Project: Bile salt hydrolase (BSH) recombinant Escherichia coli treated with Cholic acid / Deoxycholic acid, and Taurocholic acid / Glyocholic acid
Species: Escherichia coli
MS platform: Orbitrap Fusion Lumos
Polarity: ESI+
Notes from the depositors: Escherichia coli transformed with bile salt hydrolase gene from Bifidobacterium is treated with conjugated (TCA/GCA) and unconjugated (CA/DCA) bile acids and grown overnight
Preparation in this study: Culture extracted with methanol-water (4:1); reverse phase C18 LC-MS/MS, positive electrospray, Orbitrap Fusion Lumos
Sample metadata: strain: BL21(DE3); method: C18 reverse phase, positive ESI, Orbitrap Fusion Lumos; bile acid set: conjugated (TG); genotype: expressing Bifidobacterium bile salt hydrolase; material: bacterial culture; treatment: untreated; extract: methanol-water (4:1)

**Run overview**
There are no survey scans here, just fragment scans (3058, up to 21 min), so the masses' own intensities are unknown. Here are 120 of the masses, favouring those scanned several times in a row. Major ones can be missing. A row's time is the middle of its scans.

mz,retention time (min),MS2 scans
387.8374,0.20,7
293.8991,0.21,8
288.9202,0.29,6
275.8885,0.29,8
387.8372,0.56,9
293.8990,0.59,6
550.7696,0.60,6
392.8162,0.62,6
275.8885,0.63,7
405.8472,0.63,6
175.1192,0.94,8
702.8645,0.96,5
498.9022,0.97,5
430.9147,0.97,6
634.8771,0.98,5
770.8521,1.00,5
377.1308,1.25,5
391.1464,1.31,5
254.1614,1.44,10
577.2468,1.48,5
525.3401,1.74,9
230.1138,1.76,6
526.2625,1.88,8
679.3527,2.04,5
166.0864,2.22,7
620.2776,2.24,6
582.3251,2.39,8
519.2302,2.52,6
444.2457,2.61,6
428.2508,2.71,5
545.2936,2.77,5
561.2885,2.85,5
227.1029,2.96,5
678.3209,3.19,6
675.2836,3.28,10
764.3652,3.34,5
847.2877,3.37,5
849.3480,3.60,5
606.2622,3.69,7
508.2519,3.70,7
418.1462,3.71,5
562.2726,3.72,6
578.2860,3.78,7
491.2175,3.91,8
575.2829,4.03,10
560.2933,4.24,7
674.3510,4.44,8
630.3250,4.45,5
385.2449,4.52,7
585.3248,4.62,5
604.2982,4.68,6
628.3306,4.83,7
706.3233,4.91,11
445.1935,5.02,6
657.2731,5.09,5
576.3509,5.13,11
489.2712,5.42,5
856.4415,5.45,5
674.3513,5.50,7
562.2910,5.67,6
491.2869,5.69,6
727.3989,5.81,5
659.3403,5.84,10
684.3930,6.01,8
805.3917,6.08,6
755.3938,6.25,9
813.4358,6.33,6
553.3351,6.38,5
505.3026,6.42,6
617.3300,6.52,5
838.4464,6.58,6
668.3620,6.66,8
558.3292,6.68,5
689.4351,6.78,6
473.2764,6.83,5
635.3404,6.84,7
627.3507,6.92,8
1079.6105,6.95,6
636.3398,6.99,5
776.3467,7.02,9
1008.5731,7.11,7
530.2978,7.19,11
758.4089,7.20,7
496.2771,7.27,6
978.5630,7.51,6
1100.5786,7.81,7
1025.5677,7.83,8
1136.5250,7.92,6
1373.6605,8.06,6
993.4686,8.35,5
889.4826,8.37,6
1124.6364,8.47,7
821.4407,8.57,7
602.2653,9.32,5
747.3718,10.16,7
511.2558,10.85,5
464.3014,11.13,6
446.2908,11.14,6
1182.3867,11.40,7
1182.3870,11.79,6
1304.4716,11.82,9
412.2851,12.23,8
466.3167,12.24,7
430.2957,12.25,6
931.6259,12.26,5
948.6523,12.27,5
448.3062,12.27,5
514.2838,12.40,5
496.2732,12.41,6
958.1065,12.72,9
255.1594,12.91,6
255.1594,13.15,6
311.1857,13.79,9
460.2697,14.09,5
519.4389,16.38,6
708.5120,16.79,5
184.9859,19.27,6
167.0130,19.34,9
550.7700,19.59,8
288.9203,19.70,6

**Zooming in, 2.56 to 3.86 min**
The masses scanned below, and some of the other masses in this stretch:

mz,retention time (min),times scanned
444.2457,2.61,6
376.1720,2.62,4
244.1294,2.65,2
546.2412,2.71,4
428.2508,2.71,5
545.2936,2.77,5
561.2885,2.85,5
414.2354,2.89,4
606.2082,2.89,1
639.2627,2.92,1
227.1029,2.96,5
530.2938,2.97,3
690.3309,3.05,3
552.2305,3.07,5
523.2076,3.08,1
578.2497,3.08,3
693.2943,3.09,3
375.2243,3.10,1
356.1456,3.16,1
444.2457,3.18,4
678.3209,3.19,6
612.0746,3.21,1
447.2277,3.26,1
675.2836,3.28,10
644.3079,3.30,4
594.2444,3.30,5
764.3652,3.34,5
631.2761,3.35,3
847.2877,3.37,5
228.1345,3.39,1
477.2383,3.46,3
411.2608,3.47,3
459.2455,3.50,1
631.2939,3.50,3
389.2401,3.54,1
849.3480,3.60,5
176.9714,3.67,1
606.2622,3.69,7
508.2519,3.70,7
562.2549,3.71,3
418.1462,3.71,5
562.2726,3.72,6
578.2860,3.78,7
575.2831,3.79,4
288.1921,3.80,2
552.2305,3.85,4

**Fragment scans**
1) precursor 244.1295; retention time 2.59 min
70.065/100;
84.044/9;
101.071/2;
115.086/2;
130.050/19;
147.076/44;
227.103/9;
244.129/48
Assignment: Composition C10H18N3O4+; not identified further. May be an in-source fragment. Confidence 1.00.
Fragment ions:
  70.065 C4H8N+
  84.044 C4H6NO+
  130.050 C5H8NO3+
  147.076 C5H11N2O3+ loss of C5H7NO
  227.103 C10H15N2O4+ loss of NH3
  244.129 C10H18N3O4+ precursor

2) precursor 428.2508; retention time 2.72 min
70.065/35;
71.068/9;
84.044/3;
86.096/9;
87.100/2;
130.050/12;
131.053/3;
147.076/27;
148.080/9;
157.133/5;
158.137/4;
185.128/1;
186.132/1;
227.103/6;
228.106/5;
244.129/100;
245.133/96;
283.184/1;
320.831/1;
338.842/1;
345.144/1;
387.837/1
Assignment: Likely formula C19H33N5O6 ([M+H]+, ion C19H34N5O6+). Confidence 1.00. Likely class: Polypeptides.
Fragment ions:
  70.065 C4H8N+
  86.096 C5H12N+
  130.050 C5H8NO3+
  147.076 C5H11N2O3+
  157.133 C8H17N2O+
  227.103 C10H15N2O4+
  244.129 C10H18N3O4+
Possible structures for C19H33N5O6 [M+H]+ (probability):
  CCC(C)C(NC(=O)C(C)N)C(=O)N1CCCC1C(=O)NC(CCC(N)=O)C(=O)O (in silico), p=7%
  CC(C)CC(NC(=O)C(C)N)C(=O)N1CCCC1C(=O)NC(CCC(N)=O)C(=O)O (in silico), p=6%
  none of these, p=87%

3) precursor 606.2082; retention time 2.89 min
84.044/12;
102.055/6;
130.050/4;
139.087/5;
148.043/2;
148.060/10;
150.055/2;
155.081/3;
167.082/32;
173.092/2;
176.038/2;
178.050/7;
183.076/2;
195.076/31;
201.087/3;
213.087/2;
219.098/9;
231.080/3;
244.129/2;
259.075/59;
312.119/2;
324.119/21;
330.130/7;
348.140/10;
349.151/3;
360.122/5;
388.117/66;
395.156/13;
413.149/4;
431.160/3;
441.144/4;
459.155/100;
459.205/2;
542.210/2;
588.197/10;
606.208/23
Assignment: Likely formula C23H35N5O12S ([M+H]+, ion C23H36N5O12S+). Confidence 0.90. Likely class: Polypeptides.
Fragment ions:
  84.044 C4H6NO+
  102.055 C4H8NO2+
  130.050 C5H8NO3+
  139.087 C7H11N2O+
  167.082 C8H11N2O2+
  178.050 C9H8NO3+
  195.076 C9H11N2O3+
  219.098 C8H15N2O5+
  324.119 C14H18N3O6+
  330.130 C13H20N3O7+
  348.140 C13H22N3O8+
  388.117 C15H22N3O7S+
  395.156 C17H23N4O7+
  459.155 C18H27N4O8S+
  588.197 C23H34N5O11S+ loss of H2O
  606.208 C23H36N5O12S+ precursor
Possible structures for C23H35N5O12S [M+H]+ (probability):
  CC(NC(=O)C(CCC(=O)O)NC(=O)C(CCS(C)=O)NC(=O)C1CCC(=O)N1)C(=O)NC(CCC(=O)O)C(=O)O (in silico), p=21%
  none of these, p=79%

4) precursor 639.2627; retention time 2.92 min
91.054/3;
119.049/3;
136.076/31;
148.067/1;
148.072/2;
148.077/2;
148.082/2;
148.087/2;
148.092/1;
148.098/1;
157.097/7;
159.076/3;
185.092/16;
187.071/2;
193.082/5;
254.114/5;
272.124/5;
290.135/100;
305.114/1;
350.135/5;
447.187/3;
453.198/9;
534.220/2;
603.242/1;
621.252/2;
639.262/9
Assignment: By mass alone: 157.097 C7H13N2O2+, 136.076 C8H10NO+. Commonly read as 136.076 (tyrosine immonium), though other structures fit. Ranked ion formulas (unconfirmed): C27H39N6O12+, score 0.09. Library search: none.

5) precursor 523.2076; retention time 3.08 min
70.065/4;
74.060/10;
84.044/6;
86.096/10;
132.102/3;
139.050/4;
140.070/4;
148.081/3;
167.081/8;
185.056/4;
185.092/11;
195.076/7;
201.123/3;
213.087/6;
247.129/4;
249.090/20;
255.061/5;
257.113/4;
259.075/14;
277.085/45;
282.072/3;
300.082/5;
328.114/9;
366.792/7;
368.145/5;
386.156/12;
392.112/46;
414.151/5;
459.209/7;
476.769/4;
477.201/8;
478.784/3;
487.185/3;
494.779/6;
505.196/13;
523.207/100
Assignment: Likely formula C20H34N4O10S ([M+H]+, ion C20H35N4O10S+). Confidence 0.99.
Fragment ions:
  70.065 C4H8N+
  74.060 C3H8NO+
  84.044 C4H6NO+
  86.096 C5H12N+
  132.102 C6H14NO2+
  139.050 C6H7N2O2+
  140.070 C7H10NO2+
  167.081 C8H11N2O2+
  185.056 C7H9N2O4+
  185.092 C8H13N2O3+
  195.076 C9H11N2O3+
  201.123 C9H17N2O3+
  213.087 C9H13N2O4+
  247.129 C10H19N2O5+
  255.061 C10H11N2O6+
  257.113 C11H17N2O5+
  282.072 C11H12N3O6+
  300.082 C11H14N3O7+
  328.114 C13H18N3O7+
  368.145 C16H22N3O7+
  386.156 C16H24N3O8+
  392.112 C14H22N3O8S+
  414.151 C17H24N3O9+
  459.209 C19H31N4O9+ loss of CH4OS
  477.201 C19H33N4O8S+ loss of CH2O2
  487.185 C20H31N4O8S+ loss of 2 H2O
  505.196 C20H33N4O9S+ loss of H2O
  523.207 C20H35N4O10S+ precursor

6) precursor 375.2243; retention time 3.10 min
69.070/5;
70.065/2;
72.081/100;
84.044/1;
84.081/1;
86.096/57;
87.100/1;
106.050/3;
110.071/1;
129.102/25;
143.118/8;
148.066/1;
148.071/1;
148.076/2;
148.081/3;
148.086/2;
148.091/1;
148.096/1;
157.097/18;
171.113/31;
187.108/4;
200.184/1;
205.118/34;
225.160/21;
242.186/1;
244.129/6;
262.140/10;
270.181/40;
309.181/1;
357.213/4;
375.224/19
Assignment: Composition C16H31N4O6+; not identified further. Confidence 0.90.
Fragment ions:
  69.070 C5H9+
  72.081 C4H10N+
  86.096 C5H12N+
  129.102 C6H13N2O+
  143.118 C7H15N2O+
  157.097 C7H13N2O2+
  171.113 C8H15N2O2+
  205.118 C8H17N2O4+
  225.160 C12H21N2O2+
  244.129 C10H18N3O4+
  262.140 C10H20N3O5+
  270.181 C13H24N3O3+
  357.213 C16H29N4O5+ loss of H2O
  375.224 C16H31N4O6+ precursor

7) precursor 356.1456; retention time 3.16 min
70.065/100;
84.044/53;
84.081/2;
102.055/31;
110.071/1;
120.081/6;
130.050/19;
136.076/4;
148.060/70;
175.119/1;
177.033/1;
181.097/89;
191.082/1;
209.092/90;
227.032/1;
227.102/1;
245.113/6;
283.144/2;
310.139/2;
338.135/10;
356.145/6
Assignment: Likely formula C15H21N3O7 ([M+H]+, ion C15H22N3O7+). Confidence 0.93.
Fragment ions:
  70.065 C4H8N+
  84.044 C4H6NO+
  102.055 C4H8NO2+
  120.081 C8H10N+
  130.050 C5H8NO3+
  181.097 C9H13N2O2+
  209.092 C10H13N2O3+
  245.113 C10H17N2O5+
  338.135 C15H20N3O6+ loss of H2O
  356.145 C15H22N3O7+ precursor
Possible structures (probability):
  O=C(O)CCC(NC(=O)C1CCCN1C(=O)C1CCC(=O)N1)C(=O)O as [M+H]+ (in silico), p=18%
  Glu-Pro-Glu, NC(CCC(=O)O)C(=O)N1CCCC1C(=O)NC(CCC(=O)O)C(=O)O as [M+H-H2O]+, p=4%
  none of these, p=78%

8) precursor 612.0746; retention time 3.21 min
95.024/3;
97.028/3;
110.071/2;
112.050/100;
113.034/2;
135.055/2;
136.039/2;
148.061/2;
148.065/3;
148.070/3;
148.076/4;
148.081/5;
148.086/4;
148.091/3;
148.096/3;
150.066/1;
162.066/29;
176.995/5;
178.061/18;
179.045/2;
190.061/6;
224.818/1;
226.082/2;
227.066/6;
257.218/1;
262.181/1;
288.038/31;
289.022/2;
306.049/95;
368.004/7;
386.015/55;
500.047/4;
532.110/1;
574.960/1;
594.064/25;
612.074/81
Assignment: Likely formula C18H23N5O15P2 ([M+H]+, ion C18H24N5O15P2+). Confidence 0.97. Likely class: Pyrimidine nucleotides.
Fragment ions:
  112.050 C4H6N3O+
  162.066 C8H8N3O+
  176.995 C5H6O5P+
  178.061 C8H8N3O2+
  227.066 C9H11N2O5+
  288.038 C9H11N3O6P+
  306.049 C9H13N3O7P+
  500.047 C14H20N3O13P2+
  594.064 C18H22N5O14P2+ loss of H2O
  612.074 C18H24N5O15P2+ precursor
Possible structures for C18H23N5O15P2 [M+H]+ (probability):
  Nc1ccn(C2OC3COP(=O)(O)OC4C(COP(=O)(O)OC3C2O)OC(n2ccc(=O)[nH]c2=O)C4O)c(=O)n1, p=11%
  Nc1ccn(C2OC(COP(=O)(O)OC3C(CO)OC(n4ccc(=O)[nH]c4=O)C3O)C3OP(=O)(O)OC32)c(=O)n1 (in silico), p=6%
  none of these, p=83%

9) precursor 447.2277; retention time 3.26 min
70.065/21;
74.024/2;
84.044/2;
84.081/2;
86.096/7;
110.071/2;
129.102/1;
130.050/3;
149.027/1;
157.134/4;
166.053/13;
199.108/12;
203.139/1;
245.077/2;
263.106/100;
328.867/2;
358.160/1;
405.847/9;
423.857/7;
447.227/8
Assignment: Likely magnesium adduct ion: MgC15H36N4O8Na+. Confidence 0.65.

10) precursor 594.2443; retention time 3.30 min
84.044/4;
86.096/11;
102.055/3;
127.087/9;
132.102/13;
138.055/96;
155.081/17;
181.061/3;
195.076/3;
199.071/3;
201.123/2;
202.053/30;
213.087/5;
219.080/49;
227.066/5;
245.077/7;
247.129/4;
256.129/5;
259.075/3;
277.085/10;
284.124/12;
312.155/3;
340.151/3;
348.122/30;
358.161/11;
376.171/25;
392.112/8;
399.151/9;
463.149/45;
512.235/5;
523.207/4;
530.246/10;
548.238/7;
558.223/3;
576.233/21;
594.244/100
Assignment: Likely formula C23H39N5O11S ([M+H]+, ion C23H40N5O11S+). Confidence 0.94.
Fragment ions:
  84.044 C4H6NO+
  86.096 C5H12N+
  127.087 C6H11N2O+
  132.102 C6H14NO2+
  138.055 C7H8NO2+
  155.081 C7H11N2O2+
  202.053 C8H12NO3S+
  213.087 C9H13N2O4+
  227.066 C9H11N2O5+
  245.077 C9H13N2O6+
  247.129 C10H19N2O5+
  256.129 C11H18N3O4+
  284.124 C12H18N3O5+
  348.122 C13H22N3O6S+
  358.161 C15H24N3O7+
  376.171 C15H26N3O8+
  392.112 C14H22N3O8S+
  399.151 C16H23N4O8+
  463.149 C17H27N4O9S+
  512.235 C22H34N5O9+
  523.207 C20H35N4O10S+ loss of C3H5NO
  530.246 C22H36N5O10+ loss of CH4OS
  548.238 C22H38N5O9S+ loss of CH2O2
  576.233 C23H38N5O10S+ loss of H2O
  594.244 C23H40N5O11S+ precursor

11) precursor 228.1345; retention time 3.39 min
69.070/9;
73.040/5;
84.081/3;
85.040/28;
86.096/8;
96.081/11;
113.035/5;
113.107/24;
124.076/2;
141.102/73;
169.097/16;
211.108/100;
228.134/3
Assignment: Likely formula C10H17N3O3 ([M+H]+, ion C10H18N3O3+). Confidence 0.90. Likely class: Carboxylic acids and derivatives.
Fragment ions:
  69.070 C5H9+
  73.040 C2H5N2O+
  85.040 C3H5N2O+
  86.096 C5H12N+
  96.081 C6H10N+
  113.035 C4H5N2O2+
  113.107 C6H13N2+
  141.102 C7H13N2O+ loss of C3H5NO2
  169.097 C8H13N2O2+ loss of C2H5NO
  211.108 C10H15N2O3+ loss of NH3
  228.134 C10H18N3O3+ precursor
Possible structures for C10H17N3O3 [M+H]+ (probability):
  Cordycedipeptide A, CCC(C)C1NC(=O)C(CC(N)=O)NC1=O, p=39%
  CC(C)CC1NC(=O)C(CC(N)=O)NC1=O, p=20%
  none of these, p=41%

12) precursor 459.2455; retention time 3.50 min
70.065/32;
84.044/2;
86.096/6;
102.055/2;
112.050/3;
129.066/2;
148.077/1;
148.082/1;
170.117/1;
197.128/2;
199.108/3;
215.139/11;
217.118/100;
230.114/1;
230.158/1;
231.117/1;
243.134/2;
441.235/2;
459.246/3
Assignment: Composition C20H35N4O8+; not identified further. Confidence 0.99.
Fragment ions:
  70.065 C4H8N+
  86.096 C5H12N+
  215.139 C10H19N2O3+
  217.118 C9H17N2O4+
  459.246 C20H35N4O8+ precursor

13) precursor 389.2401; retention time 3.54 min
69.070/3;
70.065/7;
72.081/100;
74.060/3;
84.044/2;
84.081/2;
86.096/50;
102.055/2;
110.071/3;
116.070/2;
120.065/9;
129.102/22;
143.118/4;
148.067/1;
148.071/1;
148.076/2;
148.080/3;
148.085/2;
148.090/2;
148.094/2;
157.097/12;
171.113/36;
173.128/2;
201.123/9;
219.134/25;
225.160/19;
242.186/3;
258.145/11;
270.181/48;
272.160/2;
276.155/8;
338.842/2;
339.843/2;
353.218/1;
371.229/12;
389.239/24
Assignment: Likely formula C17H32N4O6 ([M+H]+, ion C17H33N4O6+). Confidence 0.97. Likely class: Polypeptides.
Fragment ions:
  70.065 C4H8N+
  72.081 C4H10N+
  86.096 C5H12N+
  120.065 C4H10NO3+
  129.102 C6H13N2O+
  157.097 C7H13N2O2+
  171.113 C8H15N2O2+
  201.123 C9H17N2O3+
  219.134 C9H19N2O4+
  225.160 C12H21N2O2+
  258.145 C11H20N3O4+
  270.181 C13H24N3O3+
  276.155 C11H22N3O5+
  371.229 C17H31N4O5+ loss of H2O
  389.239 C17H33N4O6+ precursor
Possible structures for C17H32N4O6 [M+H]+ (probability):
  CCC(C)C(NC(=O)CN)C(=O)NC(C(=O)NC(C(=O)O)C(C)O)C(C)C (in silico), p=13%
  none of these, p=87%

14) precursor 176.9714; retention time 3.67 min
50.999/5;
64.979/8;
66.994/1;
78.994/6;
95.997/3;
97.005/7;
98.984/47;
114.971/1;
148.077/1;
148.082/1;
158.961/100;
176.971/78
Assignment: Tentatively Medronic acid, O=P(O)(O)CP(=O)(O)O or a related isomer (CH6O6P2, [M+H]+). Confidence 0.53.
Fragment ions:
  97.005 CH6O3P+ loss of HPO3
  158.961 CH5O5P2+ loss of H2O
  176.971 CH7O6P2+ precursor
Possible structures for CH6O6P2 [M+H]+ (probability):
  Medronic acid, O=P(O)(O)CP(=O)(O)O, p=48%
  none of these, p=52%

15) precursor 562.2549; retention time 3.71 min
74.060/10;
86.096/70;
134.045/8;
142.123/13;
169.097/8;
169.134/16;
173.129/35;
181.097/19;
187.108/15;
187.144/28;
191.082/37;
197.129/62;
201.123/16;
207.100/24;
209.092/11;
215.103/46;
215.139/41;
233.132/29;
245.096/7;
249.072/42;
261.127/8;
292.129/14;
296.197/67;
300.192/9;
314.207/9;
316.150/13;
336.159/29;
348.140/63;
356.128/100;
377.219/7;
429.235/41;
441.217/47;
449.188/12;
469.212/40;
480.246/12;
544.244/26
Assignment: Likely formula C23H39N5O9S ([M+H]+, ion C23H40N5O9S+). This scan alone may not settle the call. Confidence 0.77.
Fragment ions:
  74.060 C3H8NO+
  86.096 C5H12N+
  134.045 C4H8NO4+
  142.123 C8H16NO+
  169.097 C8H13N2O2+
  169.134 C9H17N2O+
  173.129 C8H17N2O2+
  181.097 C9H13N2O2+
  187.108 C8H15N2O3+
  187.144 C9H19N2O2+
  191.082 C10H11N2O2+
  197.129 C10H17N2O2+
  201.123 C9H17N2O3+
  207.100 C10H13N3O2+•
  209.092 C10H13N2O3+
  215.103 C9H15N2O4+
  215.139 C10H19N2O3+
  249.072 C8H13N2O7+
  292.129 C14H18N3O4+
  296.197 C15H26N3O3+
  300.192 C14H26N3O4+
  314.207 C15H28N3O4+
  316.150 C13H22N3O6+
  348.140 C13H22N3O8+
  356.128 C15H22N3O5S+
  377.219 C19H29N4O4+
  429.235 C19H33N4O7+
  441.217 C20H33N4O5S+
  469.212 C21H33N4O6S+ loss of C2H7NO3
  480.246 C22H34N5O7+
  544.244 C23H38N5O8S+ loss of H2O

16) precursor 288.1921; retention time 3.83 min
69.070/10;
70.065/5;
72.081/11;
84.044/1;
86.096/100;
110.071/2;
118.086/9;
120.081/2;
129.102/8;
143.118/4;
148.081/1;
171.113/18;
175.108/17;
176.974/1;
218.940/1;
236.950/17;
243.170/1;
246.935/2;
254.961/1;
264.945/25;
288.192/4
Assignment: Tentatively Ile-Gly-Val, CCC(C)C(N)C(=O)NCC(=O)NC(C(=O)O)C(C)C or a related isomer (C13H25N3O4, [M+H]+). Confidence 0.55.
Fragment ions:
  69.070 C5H9+
  70.065 C4H8N+
  72.081 C4H10N+
  86.096 C5H12N+
  118.086 C5H12NO2+
  129.102 C6H13N2O+
  171.113 C8H15N2O2+
  175.108 C7H15N2O3+
  288.192 C13H26N3O4+ precursor

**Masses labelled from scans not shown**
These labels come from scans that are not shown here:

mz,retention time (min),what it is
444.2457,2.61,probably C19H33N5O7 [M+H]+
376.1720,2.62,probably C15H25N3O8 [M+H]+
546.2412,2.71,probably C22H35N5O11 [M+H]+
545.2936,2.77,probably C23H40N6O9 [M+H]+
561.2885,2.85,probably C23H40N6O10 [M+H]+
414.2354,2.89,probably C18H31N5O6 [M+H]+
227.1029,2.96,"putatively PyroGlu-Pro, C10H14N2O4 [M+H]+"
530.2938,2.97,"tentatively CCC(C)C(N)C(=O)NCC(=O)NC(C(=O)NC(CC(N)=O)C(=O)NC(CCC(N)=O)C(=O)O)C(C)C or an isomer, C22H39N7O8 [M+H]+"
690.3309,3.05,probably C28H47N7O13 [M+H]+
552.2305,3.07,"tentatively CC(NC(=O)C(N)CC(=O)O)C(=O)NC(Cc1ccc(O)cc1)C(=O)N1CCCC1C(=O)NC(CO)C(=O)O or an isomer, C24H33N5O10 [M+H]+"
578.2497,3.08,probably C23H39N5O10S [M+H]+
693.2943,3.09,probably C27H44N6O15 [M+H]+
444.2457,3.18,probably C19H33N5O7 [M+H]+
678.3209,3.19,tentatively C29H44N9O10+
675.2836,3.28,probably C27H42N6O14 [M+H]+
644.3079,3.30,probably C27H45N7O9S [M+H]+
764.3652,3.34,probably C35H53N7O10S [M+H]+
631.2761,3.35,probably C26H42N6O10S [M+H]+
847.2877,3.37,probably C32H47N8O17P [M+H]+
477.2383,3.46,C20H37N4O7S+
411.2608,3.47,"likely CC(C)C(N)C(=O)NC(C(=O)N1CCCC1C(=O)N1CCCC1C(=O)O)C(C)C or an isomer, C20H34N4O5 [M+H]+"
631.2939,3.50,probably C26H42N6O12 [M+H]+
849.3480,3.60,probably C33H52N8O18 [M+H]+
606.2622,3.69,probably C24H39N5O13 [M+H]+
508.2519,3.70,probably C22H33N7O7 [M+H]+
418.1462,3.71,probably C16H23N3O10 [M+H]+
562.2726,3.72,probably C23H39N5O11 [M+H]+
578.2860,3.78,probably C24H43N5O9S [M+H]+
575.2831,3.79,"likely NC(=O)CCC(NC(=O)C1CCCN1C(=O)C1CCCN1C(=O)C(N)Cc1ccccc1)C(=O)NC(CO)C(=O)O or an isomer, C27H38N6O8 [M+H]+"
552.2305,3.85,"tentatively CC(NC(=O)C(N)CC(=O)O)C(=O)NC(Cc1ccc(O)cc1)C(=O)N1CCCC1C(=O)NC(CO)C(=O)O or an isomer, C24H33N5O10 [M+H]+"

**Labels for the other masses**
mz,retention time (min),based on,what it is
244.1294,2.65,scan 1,C10H18N3O4+
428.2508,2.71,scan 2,probably C19H33N5O6 [M+H]+
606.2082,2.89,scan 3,probably C23H35N5O12S [M+H]+
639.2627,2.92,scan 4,no label
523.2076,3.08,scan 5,probably C20H34N4O10S [M+H]+
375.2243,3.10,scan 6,C16H31N4O6+
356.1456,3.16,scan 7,probably C15H21N3O7 [M+H]+
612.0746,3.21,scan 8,probably C18H23N5O15P2 [M+H]+
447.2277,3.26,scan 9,probably a magnesium adduct ion
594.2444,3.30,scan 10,probably C23H39N5O11S [M+H]+
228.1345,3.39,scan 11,probably C10H17N3O3 [M+H]+
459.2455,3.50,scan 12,C20H35N4O8+
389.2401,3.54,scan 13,probably C17H32N4O6 [M+H]+
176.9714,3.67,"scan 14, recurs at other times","tentatively Medronic acid or an isomer, CH6O6P2 [M+H]+ (perhaps background, or a peak's tail)"
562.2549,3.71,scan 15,probably C23H39N5O9S [M+H]+
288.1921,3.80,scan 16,"tentatively Ile-Gly-Val or an isomer, C13H25N3O4 [M+H]+"